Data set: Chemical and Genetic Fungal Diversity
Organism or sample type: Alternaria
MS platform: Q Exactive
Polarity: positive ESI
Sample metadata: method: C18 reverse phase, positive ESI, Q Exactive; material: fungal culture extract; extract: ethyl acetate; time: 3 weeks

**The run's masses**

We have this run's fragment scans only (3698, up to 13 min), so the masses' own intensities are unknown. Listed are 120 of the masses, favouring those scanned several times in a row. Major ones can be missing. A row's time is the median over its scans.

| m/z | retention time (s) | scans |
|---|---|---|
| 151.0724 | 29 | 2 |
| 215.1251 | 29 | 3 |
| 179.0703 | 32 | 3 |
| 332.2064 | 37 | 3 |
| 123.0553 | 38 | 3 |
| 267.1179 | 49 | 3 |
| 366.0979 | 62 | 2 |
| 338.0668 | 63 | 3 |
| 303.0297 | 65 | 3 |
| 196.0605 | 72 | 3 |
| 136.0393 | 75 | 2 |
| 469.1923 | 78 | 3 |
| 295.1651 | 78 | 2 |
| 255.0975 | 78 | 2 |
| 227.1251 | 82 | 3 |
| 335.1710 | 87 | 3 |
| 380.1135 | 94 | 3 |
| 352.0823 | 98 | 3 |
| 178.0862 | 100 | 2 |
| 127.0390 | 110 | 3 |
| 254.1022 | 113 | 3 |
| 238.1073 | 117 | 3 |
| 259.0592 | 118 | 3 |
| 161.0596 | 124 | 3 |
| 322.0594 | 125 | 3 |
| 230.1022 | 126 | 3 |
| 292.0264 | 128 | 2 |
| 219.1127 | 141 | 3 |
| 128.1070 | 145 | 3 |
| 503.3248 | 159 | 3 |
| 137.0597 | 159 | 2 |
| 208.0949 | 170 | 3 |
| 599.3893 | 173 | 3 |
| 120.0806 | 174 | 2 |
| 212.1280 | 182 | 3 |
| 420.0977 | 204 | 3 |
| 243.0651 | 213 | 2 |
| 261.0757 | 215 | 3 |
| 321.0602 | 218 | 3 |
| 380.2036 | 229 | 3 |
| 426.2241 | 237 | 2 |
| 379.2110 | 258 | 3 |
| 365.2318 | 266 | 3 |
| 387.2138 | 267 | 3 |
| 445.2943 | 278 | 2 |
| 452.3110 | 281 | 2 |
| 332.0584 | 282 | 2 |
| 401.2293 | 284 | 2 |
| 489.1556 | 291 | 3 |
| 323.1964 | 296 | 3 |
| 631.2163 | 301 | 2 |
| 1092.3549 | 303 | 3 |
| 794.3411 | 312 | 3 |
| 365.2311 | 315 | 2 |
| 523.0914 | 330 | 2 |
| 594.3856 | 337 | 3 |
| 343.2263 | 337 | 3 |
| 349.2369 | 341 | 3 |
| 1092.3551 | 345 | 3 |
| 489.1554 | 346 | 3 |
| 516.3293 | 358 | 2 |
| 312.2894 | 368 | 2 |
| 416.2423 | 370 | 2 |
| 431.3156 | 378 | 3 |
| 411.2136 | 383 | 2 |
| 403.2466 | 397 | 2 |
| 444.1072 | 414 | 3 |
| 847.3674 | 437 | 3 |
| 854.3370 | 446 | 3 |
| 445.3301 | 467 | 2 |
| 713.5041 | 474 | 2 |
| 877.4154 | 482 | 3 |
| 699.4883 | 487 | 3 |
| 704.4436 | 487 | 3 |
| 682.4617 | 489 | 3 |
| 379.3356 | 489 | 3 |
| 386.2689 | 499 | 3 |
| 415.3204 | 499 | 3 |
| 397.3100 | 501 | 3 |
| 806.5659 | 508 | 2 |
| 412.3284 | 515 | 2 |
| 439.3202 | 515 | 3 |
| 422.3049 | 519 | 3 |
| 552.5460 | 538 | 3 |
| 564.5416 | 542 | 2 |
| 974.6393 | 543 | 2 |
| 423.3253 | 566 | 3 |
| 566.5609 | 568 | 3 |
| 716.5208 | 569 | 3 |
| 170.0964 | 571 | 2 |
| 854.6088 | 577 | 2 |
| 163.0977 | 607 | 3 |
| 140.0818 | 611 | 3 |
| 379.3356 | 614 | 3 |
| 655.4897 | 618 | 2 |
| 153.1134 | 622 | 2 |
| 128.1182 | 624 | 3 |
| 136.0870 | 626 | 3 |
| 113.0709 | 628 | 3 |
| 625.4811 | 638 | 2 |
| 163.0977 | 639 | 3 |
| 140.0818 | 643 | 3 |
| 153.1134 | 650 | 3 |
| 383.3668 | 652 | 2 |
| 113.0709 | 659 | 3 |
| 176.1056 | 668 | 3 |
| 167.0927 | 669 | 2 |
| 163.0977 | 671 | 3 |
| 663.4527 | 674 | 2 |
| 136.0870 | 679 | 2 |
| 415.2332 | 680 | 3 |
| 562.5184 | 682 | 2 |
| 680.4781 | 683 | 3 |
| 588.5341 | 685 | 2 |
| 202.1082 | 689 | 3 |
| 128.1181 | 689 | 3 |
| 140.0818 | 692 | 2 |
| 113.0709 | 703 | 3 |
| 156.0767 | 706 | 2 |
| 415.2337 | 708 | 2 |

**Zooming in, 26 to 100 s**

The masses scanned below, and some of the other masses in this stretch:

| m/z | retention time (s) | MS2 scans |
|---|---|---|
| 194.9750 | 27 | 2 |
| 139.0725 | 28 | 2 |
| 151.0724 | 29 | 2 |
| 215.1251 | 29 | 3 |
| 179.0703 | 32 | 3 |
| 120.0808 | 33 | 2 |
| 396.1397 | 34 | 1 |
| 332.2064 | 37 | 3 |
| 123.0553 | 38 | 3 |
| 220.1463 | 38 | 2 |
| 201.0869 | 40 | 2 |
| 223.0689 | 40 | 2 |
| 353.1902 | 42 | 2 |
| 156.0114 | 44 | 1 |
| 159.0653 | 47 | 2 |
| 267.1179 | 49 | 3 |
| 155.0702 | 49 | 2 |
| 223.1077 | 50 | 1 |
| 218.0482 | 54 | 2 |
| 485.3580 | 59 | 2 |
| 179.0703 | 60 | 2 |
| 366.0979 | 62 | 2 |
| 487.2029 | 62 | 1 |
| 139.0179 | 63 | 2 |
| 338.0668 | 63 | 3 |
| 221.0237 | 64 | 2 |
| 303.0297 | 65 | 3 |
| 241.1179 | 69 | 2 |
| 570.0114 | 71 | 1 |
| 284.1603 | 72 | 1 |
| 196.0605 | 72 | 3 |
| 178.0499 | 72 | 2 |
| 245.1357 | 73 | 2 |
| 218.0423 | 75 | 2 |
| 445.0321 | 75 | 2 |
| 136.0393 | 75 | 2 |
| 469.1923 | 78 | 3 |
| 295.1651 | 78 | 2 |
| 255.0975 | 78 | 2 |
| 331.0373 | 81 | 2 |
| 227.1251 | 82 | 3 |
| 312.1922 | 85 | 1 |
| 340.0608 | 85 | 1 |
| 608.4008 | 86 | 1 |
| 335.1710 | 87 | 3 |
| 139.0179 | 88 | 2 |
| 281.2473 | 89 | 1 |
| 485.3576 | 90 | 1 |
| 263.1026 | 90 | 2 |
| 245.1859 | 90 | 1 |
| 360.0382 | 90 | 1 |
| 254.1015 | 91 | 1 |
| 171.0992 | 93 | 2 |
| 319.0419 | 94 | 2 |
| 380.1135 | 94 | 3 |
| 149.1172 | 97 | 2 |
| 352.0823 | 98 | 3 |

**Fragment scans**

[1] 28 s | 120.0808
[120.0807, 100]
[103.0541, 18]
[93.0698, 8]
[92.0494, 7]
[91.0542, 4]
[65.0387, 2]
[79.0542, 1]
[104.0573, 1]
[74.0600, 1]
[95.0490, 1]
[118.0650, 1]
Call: The ion is C8H10N+. (p = 1.00)

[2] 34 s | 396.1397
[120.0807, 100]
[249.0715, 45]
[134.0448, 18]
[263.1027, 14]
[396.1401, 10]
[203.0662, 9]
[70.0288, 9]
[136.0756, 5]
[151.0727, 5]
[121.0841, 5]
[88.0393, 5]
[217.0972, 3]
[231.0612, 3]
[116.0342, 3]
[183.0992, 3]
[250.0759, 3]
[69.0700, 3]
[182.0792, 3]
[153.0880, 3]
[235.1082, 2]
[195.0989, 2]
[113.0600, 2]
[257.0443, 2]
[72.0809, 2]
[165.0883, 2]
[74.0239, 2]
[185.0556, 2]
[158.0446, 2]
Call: Fragment formulas: 263.1027 C13H15N2O4+, 249.0715 C8H13N2O7+, 203.0662 C7H11N2O5+, 134.0448 C4H8NO4+, 120.0807 C8H10N+, 70.0288 C3H4NO+. Likely formula C17H21N3O8 ([M+H]+, ion C17H22N3O8+). (p = 1.00). Likely class: Carboxylic acids and derivatives.
Chance of each structure for C17H21N3O8 [M+H]+: 0.10 Phe-Asp-Asp, NC(Cc1ccccc1)C(=O)NC(CC(=O)O)C(=O)NC(CC(=O)O)C(=O)O; 0.08 NC(Cc1ccccc1)C(=O)NC(CC(=O)NC(CC(=O)O)C(=O)O)C(=O)O (in silico); 0.82 not listed

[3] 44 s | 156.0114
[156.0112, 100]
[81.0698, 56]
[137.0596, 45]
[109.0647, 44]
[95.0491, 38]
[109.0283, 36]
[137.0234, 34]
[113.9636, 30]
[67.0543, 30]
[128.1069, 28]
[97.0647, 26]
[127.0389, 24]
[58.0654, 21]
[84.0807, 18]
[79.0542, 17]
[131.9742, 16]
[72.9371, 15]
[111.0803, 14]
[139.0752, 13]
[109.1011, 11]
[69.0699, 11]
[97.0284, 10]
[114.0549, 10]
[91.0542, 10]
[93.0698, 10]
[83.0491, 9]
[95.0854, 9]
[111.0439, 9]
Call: Mass differences fit C3H6 to 113.9636. Ion formula probably C6H6NO2S+. This ion alone may not settle the call.

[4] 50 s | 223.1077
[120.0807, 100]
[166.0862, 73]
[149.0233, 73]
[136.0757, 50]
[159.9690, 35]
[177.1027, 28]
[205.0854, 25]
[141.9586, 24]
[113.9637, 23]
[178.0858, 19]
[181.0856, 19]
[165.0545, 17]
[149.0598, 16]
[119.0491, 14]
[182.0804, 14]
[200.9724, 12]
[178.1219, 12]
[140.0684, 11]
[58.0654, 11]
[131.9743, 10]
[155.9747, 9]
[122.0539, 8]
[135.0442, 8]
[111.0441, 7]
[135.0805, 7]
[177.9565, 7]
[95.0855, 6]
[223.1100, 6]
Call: Mass differences fit CH3NO to 178.0858, CH2O2 to 177.1027. [M+H]+ of C11H14N2O3; a weak lead is Glycyl-phenylalanine, NCC(=O)NC(Cc1ccccc1)C(=O)O or something close to it. (p = 0.58) Likely class: Carboxylic acids and derivatives.

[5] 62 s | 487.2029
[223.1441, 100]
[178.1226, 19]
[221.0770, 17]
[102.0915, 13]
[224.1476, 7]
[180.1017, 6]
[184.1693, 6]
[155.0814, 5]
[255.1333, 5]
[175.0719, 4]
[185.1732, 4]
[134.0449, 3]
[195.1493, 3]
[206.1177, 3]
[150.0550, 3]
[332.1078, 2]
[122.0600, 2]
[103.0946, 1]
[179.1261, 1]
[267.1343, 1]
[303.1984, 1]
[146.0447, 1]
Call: Ion formula probably C20H31N4O10+. This ion alone may not settle the call. (p = 0.78)

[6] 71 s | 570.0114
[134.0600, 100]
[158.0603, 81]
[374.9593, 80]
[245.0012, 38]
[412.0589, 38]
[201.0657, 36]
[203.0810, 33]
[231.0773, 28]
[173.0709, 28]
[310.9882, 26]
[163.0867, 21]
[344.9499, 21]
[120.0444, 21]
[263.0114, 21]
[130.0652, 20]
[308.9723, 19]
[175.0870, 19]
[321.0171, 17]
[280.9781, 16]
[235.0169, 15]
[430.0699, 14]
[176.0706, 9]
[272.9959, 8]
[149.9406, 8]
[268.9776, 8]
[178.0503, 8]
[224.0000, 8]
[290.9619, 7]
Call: Small ions: 130.0652 C9H8N+. Commonly read as 130.0652 (indole methylene), though other structures fit. No formula scored well. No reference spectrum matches.

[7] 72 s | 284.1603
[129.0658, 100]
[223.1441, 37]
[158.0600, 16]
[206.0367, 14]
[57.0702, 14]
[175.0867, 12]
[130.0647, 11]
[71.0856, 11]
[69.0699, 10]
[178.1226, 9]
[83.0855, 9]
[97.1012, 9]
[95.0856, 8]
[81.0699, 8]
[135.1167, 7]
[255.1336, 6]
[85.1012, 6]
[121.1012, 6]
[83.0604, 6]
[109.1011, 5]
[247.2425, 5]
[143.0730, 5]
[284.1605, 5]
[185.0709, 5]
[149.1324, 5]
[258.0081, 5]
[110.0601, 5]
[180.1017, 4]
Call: Peaks explained: 223.1441 C12H19N2O2+, 129.0658 C5H9N2O2+. Formula only (level 4): C13H21N3O4, [M+H]+.

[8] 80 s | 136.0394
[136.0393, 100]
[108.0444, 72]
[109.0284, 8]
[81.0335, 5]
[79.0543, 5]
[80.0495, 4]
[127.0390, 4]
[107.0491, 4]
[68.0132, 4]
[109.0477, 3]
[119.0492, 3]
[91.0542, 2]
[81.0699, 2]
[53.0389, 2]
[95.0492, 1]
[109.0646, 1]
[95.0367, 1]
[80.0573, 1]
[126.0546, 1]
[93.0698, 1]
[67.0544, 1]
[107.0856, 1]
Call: Assigned ions: 109.0284 C6H5O2+, 108.0444 C6H6NO+, 81.0335 C5H5O+, 80.0495 C5H6N+, 68.0132 C3H2NO+. The ion is C7H6NO2+. (p = 0.98)

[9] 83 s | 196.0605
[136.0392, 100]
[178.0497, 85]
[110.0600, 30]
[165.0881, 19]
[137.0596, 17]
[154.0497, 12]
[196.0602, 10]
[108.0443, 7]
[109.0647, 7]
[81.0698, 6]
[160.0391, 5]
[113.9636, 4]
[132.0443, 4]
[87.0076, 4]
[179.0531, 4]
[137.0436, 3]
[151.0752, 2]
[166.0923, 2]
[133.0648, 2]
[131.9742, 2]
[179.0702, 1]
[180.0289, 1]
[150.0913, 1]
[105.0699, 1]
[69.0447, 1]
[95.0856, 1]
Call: Fragments: 178.0497 C9H8NO3+, 154.0497 C7H8NO3+, 137.0596 C8H9O2+, 136.0392 C7H6NO2+. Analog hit: DIBOA | O=C1C(O)Oc2ccccc2N1O | [M+H]+ | delta +14.0157 | +CH2. That gives C9H9NO4 ([M+H]+). Treat the relationship as a lead only.

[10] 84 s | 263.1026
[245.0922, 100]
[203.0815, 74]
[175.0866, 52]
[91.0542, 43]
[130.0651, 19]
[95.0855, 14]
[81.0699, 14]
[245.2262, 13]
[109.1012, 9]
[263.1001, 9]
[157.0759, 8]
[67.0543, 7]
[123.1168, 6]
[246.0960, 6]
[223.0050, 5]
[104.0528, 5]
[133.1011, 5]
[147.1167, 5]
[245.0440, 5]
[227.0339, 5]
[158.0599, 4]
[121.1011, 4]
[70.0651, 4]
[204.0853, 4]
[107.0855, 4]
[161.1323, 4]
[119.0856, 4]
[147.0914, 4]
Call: Fragment formulas: 245.0922 C13H13N2O3+, 203.0815 C11H11N2O2+, 175.0866 C10H11N2O+, 91.0542 C7H7+. Likely formula C13H14N2O4 ([M+H]+, ion C13H15N2O4+). (p = 0.98).
Chance of each structure for C13H14N2O4 [M+H]+: 0.46 O=C(O)CC1NC(=O)C(Cc2ccccc2)NC1=O; 0.54 not listed

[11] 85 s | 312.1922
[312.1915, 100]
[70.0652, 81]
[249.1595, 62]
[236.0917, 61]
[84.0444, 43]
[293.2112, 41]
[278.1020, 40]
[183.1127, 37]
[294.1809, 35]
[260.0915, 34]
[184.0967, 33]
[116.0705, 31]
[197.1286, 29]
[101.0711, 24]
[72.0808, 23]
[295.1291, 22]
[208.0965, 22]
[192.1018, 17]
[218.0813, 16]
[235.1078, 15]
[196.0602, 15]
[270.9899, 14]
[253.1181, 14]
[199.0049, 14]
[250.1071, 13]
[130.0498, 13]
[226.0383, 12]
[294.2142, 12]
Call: Mass differences fit H2O to 294.1809, C3H9N to 253.1181. Assigned product ions: 294.1809 C15H24N3O3+, 249.1595 C14H21N2O2+, 184.0967 C9H14NO3+, 183.1127 C9H15N2O2+, 84.0444 C4H6NO+, 70.0652 C4H8N+. Ion formula probably C15H26N3O4+. (p = 0.81)

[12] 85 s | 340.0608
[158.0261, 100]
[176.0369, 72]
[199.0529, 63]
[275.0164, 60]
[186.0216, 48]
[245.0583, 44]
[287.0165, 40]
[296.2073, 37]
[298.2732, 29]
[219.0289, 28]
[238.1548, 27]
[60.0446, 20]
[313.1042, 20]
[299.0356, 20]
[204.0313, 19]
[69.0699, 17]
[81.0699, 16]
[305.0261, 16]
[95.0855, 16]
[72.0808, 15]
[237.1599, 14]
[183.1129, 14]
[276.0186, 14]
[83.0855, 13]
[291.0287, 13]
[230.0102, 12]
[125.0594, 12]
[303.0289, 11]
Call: Probably not a sample metabolite as such: iron adduct ion, FeC14H20O6+. (p = 0.61)

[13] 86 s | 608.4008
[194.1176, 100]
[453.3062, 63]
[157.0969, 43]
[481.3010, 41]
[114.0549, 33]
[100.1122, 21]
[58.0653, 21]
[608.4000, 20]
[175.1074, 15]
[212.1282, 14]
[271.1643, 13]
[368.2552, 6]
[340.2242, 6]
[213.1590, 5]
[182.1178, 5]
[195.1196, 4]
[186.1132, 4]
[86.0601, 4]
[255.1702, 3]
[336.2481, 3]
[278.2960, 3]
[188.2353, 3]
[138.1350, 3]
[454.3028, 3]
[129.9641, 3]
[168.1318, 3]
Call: Fragment formulas: 481.3010 C24H41N4O6+, 453.3062 C23H41N4O5+, 194.1176 C11H16NO2+, 157.0969 C7H13N2O2+, 114.0549 C5H8NO2+, 100.1122 C6H14N+. Likely formula C31H53N5O7 ([M+H]+, ion C31H54N5O7+). (p = 0.99). Likely class: Peptidomimetics.
Chance of each structure for C31H53N5O7 [M+H]+: 0.07 CCC(C)C1NC(=O)C2CCCN2C(=O)C(C(C)CC)OC(=O)CCNC(=O)C(C)N(C)C(=O)C(C(C)CC)N(C)C1=O; 0.06 CCC(C)C1N=C(O)C2CCCN2C(=O)C(CC(C)C)OC(=O)CCN=C(O)C(C)N(C)C(=O)C(C(C)CC)N(C)C1=O; 0.87 not listed

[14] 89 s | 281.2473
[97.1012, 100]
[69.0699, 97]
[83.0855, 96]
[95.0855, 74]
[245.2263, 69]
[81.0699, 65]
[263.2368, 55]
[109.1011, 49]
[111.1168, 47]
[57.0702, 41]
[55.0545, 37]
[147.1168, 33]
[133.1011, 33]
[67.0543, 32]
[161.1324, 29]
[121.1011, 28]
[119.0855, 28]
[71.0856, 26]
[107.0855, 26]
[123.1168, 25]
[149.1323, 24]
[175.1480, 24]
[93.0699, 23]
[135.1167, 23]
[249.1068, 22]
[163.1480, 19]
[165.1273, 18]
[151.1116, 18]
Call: Fragments: 245.2263 C18H29+, 97.1012 C7H13+, 95.0855 C7H11+, 83.0855 C6H11+, 81.0699 C6H9+, 69.0699 C5H9+. The ion is C18H33O2+. (p = 1.00)

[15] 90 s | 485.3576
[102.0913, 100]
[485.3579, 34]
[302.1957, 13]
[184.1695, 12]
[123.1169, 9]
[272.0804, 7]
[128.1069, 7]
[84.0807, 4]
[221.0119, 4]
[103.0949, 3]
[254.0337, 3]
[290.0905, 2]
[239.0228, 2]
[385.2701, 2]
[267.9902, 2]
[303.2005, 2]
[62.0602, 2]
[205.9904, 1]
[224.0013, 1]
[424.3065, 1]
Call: Fragments: 302.1957 C15H28NO5+, 184.1695 C11H22NO+, 102.0913 C5H12NO+. Likely CC1(C)CC(OC(=O)CCC(=O)OC2CC(C)(C)N(CCO)C(C)(C)C2)CC(C)(C)N1CCO (C26H48N2O6, [M+H]+). (p = 0.71). Likely class: Piperidines.
Chance of each structure for C26H48N2O6 [M+H]+: 0.71 CC1(C)CC(OC(=O)CCC(=O)OC2CC(C)(C)N(CCO)C(C)(C)C2)CC(C)(C)N1CCO; 0.04 CCON1C(C)(C)CC(OC(=O)CCC(=O)OC2CC(C)(C)N(OCC)C(C)(C)C2)CC1(C)C; 0.25 not listed

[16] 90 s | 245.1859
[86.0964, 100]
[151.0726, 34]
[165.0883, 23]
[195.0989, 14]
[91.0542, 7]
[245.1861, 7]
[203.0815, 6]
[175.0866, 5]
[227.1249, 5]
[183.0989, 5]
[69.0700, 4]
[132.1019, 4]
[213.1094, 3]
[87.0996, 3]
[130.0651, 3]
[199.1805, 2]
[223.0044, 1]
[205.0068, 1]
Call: Likely formula C12H24N2O3 ([M+H]+, ion C12H25N2O3+). (p = 1.00). Likely class: Carboxylic acids and derivatives.
Chance of each structure for C12H24N2O3 [M+H]+: 0.09 Isoleucylisoleucine, CCC(C)C(N)C(=O)NC(C(=O)O)C(C)CC; 0.08 H-Leu-Ile-OH, CCC(C)C(NC(=O)C(N)CC(C)C)C(=O)O; 0.07 Leucylleucine, CC(C)CC(N)C(=O)NC(CC(C)C)C(=O)O; 0.05 H-Ile-Leu-OH, CCC(C)C(N)C(=O)NC(CC(C)C)C(=O)O; 0.71 not listed

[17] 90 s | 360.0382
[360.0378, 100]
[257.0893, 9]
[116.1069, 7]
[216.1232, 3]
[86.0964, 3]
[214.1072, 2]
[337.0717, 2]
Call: Small ions: 116.1069 C6H14NO+, 86.0964 C5H12N+. Commonly read as 86.0964 (leucine or isoleucine immonium), though other structures fit. No formula scored well. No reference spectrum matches.

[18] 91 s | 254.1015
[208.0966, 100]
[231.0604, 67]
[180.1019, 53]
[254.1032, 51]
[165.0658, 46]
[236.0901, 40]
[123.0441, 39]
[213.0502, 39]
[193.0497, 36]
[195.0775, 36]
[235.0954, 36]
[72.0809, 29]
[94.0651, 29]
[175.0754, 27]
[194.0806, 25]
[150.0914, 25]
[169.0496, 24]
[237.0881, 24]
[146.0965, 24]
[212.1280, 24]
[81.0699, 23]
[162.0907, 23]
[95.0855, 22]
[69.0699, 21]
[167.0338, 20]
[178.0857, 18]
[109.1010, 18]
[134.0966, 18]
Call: Mass differences fit H2O to 236.0901, CH2O2 to 208.0966, C2H4O2 to 194.0806, C2H2O3 to 180.1019. Likely formula C12H15NO5 ([M+H]+, ion C12H16NO5+). A better scan would help confirm this. (p = 0.73).
Chance of each structure for C12H15NO5 [M+H]+: 0.17 O=C(O)CCCn1c(O)c2c(c1O)C1CCC2O1; 0.83 not listed

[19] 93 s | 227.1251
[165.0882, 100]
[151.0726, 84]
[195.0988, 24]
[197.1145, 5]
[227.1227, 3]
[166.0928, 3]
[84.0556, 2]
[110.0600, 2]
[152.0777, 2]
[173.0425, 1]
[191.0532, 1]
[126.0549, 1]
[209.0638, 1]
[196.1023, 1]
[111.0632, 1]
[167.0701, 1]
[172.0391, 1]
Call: Mass differences fit CH4O to 195.0988. Ion formula probably C8H15N6O2+. This ion alone may not settle the call. (p = 0.56)

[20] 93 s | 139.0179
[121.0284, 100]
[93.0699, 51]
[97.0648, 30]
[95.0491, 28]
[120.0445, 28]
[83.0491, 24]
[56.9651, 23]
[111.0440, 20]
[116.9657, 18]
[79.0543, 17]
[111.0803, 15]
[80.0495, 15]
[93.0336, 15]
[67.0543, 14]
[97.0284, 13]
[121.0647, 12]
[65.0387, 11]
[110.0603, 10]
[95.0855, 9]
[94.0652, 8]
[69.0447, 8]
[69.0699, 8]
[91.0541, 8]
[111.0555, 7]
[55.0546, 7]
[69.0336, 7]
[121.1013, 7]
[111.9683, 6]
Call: Small ions: 65.0387 C5H5+, 55.0546 C4H7+. No formula scored well. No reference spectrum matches.

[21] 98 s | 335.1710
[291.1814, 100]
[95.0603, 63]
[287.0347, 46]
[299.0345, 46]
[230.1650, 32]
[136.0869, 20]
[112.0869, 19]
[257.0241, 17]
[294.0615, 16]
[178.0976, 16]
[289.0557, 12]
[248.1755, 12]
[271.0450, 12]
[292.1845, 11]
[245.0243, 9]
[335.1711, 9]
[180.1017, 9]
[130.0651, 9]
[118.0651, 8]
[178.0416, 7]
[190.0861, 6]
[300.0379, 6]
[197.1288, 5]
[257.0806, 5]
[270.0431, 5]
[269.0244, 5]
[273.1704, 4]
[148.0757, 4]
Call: Mass differences fit CO2 to 291.1814. Small ions: 136.0869 C7H10N3+, 130.0651 C9H8N+, 118.0651 C8H8N+, 112.0869 C5H10N3+, 95.0603 C5H7N2+. No formula scored well. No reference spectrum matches.

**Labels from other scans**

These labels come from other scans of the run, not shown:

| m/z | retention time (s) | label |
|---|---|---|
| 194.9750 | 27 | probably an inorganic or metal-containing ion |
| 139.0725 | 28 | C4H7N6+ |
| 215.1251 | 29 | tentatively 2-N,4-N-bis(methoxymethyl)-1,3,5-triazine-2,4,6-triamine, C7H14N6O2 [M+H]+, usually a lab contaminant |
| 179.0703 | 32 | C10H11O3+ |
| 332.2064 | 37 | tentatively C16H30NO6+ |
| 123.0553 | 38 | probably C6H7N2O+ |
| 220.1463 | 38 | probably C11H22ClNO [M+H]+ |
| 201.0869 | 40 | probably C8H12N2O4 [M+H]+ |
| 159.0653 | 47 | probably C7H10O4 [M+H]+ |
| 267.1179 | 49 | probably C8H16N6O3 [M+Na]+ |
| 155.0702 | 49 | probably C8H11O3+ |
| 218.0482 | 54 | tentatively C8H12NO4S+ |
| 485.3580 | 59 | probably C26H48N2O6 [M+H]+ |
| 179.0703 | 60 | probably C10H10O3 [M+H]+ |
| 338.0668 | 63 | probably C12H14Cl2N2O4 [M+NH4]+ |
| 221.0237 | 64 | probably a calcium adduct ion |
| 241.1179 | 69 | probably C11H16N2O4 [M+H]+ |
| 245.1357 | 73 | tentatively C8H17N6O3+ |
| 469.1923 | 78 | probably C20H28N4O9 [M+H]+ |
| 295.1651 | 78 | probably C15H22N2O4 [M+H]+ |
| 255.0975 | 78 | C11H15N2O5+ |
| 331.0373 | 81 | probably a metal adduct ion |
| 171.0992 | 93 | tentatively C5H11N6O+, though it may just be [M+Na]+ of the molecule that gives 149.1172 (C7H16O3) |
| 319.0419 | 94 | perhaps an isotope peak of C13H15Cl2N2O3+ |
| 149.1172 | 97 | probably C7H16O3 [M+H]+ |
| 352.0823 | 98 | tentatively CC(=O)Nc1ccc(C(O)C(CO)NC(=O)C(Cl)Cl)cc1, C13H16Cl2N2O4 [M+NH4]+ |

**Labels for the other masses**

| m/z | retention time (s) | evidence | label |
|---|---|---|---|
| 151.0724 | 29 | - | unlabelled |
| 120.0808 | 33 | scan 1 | C8H10N+ |
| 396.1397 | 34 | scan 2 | probably C17H21N3O8 [M+H]+ |
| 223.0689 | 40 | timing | probably [M+Na]+ of the molecule that gives 201.0869 (C8H12N2O4) |
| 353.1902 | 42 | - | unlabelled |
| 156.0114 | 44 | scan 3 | tentatively C6H6NO2S+ |
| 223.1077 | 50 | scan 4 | tentatively Glycyl-phenylalanine or an isomer, C11H14N2O3 [M+H]+ |
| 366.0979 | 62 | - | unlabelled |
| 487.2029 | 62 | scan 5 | tentatively C20H31N4O10+ |
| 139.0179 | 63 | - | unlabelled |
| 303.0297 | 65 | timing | probably [M+H-H2O]+ of the molecule that gives 338.0668 (C12H14Cl2N2O4) |
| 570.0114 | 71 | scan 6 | unlabelled |
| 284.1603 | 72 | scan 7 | probably C13H21N3O4 [M+H]+ |
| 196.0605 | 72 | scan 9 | probably C9H9NO4 [M+H]+ |
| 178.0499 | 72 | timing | probably [M+H-H2O]+ of the molecule that gives 196.0605 (C9H9NO4) |
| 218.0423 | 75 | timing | probably [M+Na]+ of the molecule that gives 196.0605 (C9H9NO4) |
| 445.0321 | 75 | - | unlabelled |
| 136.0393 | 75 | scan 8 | C7H6NO2+ |
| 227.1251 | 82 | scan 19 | tentatively C8H15N6O2+ |
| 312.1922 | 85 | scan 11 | tentatively C15H26N3O4+ |
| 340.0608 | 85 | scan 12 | probably an iron adduct ion |
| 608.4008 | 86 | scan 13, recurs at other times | probably C31H53N5O7 [M+H]+ (perhaps background, or a peak's tail) |
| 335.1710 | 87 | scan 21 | unlabelled |
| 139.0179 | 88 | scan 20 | unlabelled |
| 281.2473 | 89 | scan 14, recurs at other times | C18H33O2+ (perhaps background, or a peak's tail) |
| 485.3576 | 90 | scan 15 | likely CC1(C)CC(OC(=O)CCC(=O)OC2CC(C)(C)N(CCO)C(C)(C)C2)CC(C)(C)N1CCO, C26H48N2O6 [M+H]+, usually a lab contaminant |
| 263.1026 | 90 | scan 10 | probably C13H14N2O4 [M+H]+ |
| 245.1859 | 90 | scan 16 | probably C12H24N2O3 [M+H]+ |
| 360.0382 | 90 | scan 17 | unlabelled |
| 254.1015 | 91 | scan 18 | probably C12H15NO5 [M+H]+ |
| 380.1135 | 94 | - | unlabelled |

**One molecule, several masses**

- At 40 s, 2 masses probably come from one molecule, C8H12N2O4: 201.0869 [M+H]+ and 223.0689 [M+Na]+.
- At 63 s, 2 masses probably come from one molecule, C12H14Cl2N2O4: 338.0668 [M+NH4]+ and 303.0297 [M+H-H2O]+.
- At 72 s, 3 masses probably come from one molecule, C9H9NO4: 196.0605 [M+H]+, 218.0423 [M+Na]+ and 178.0499 [M+H-H2O]+.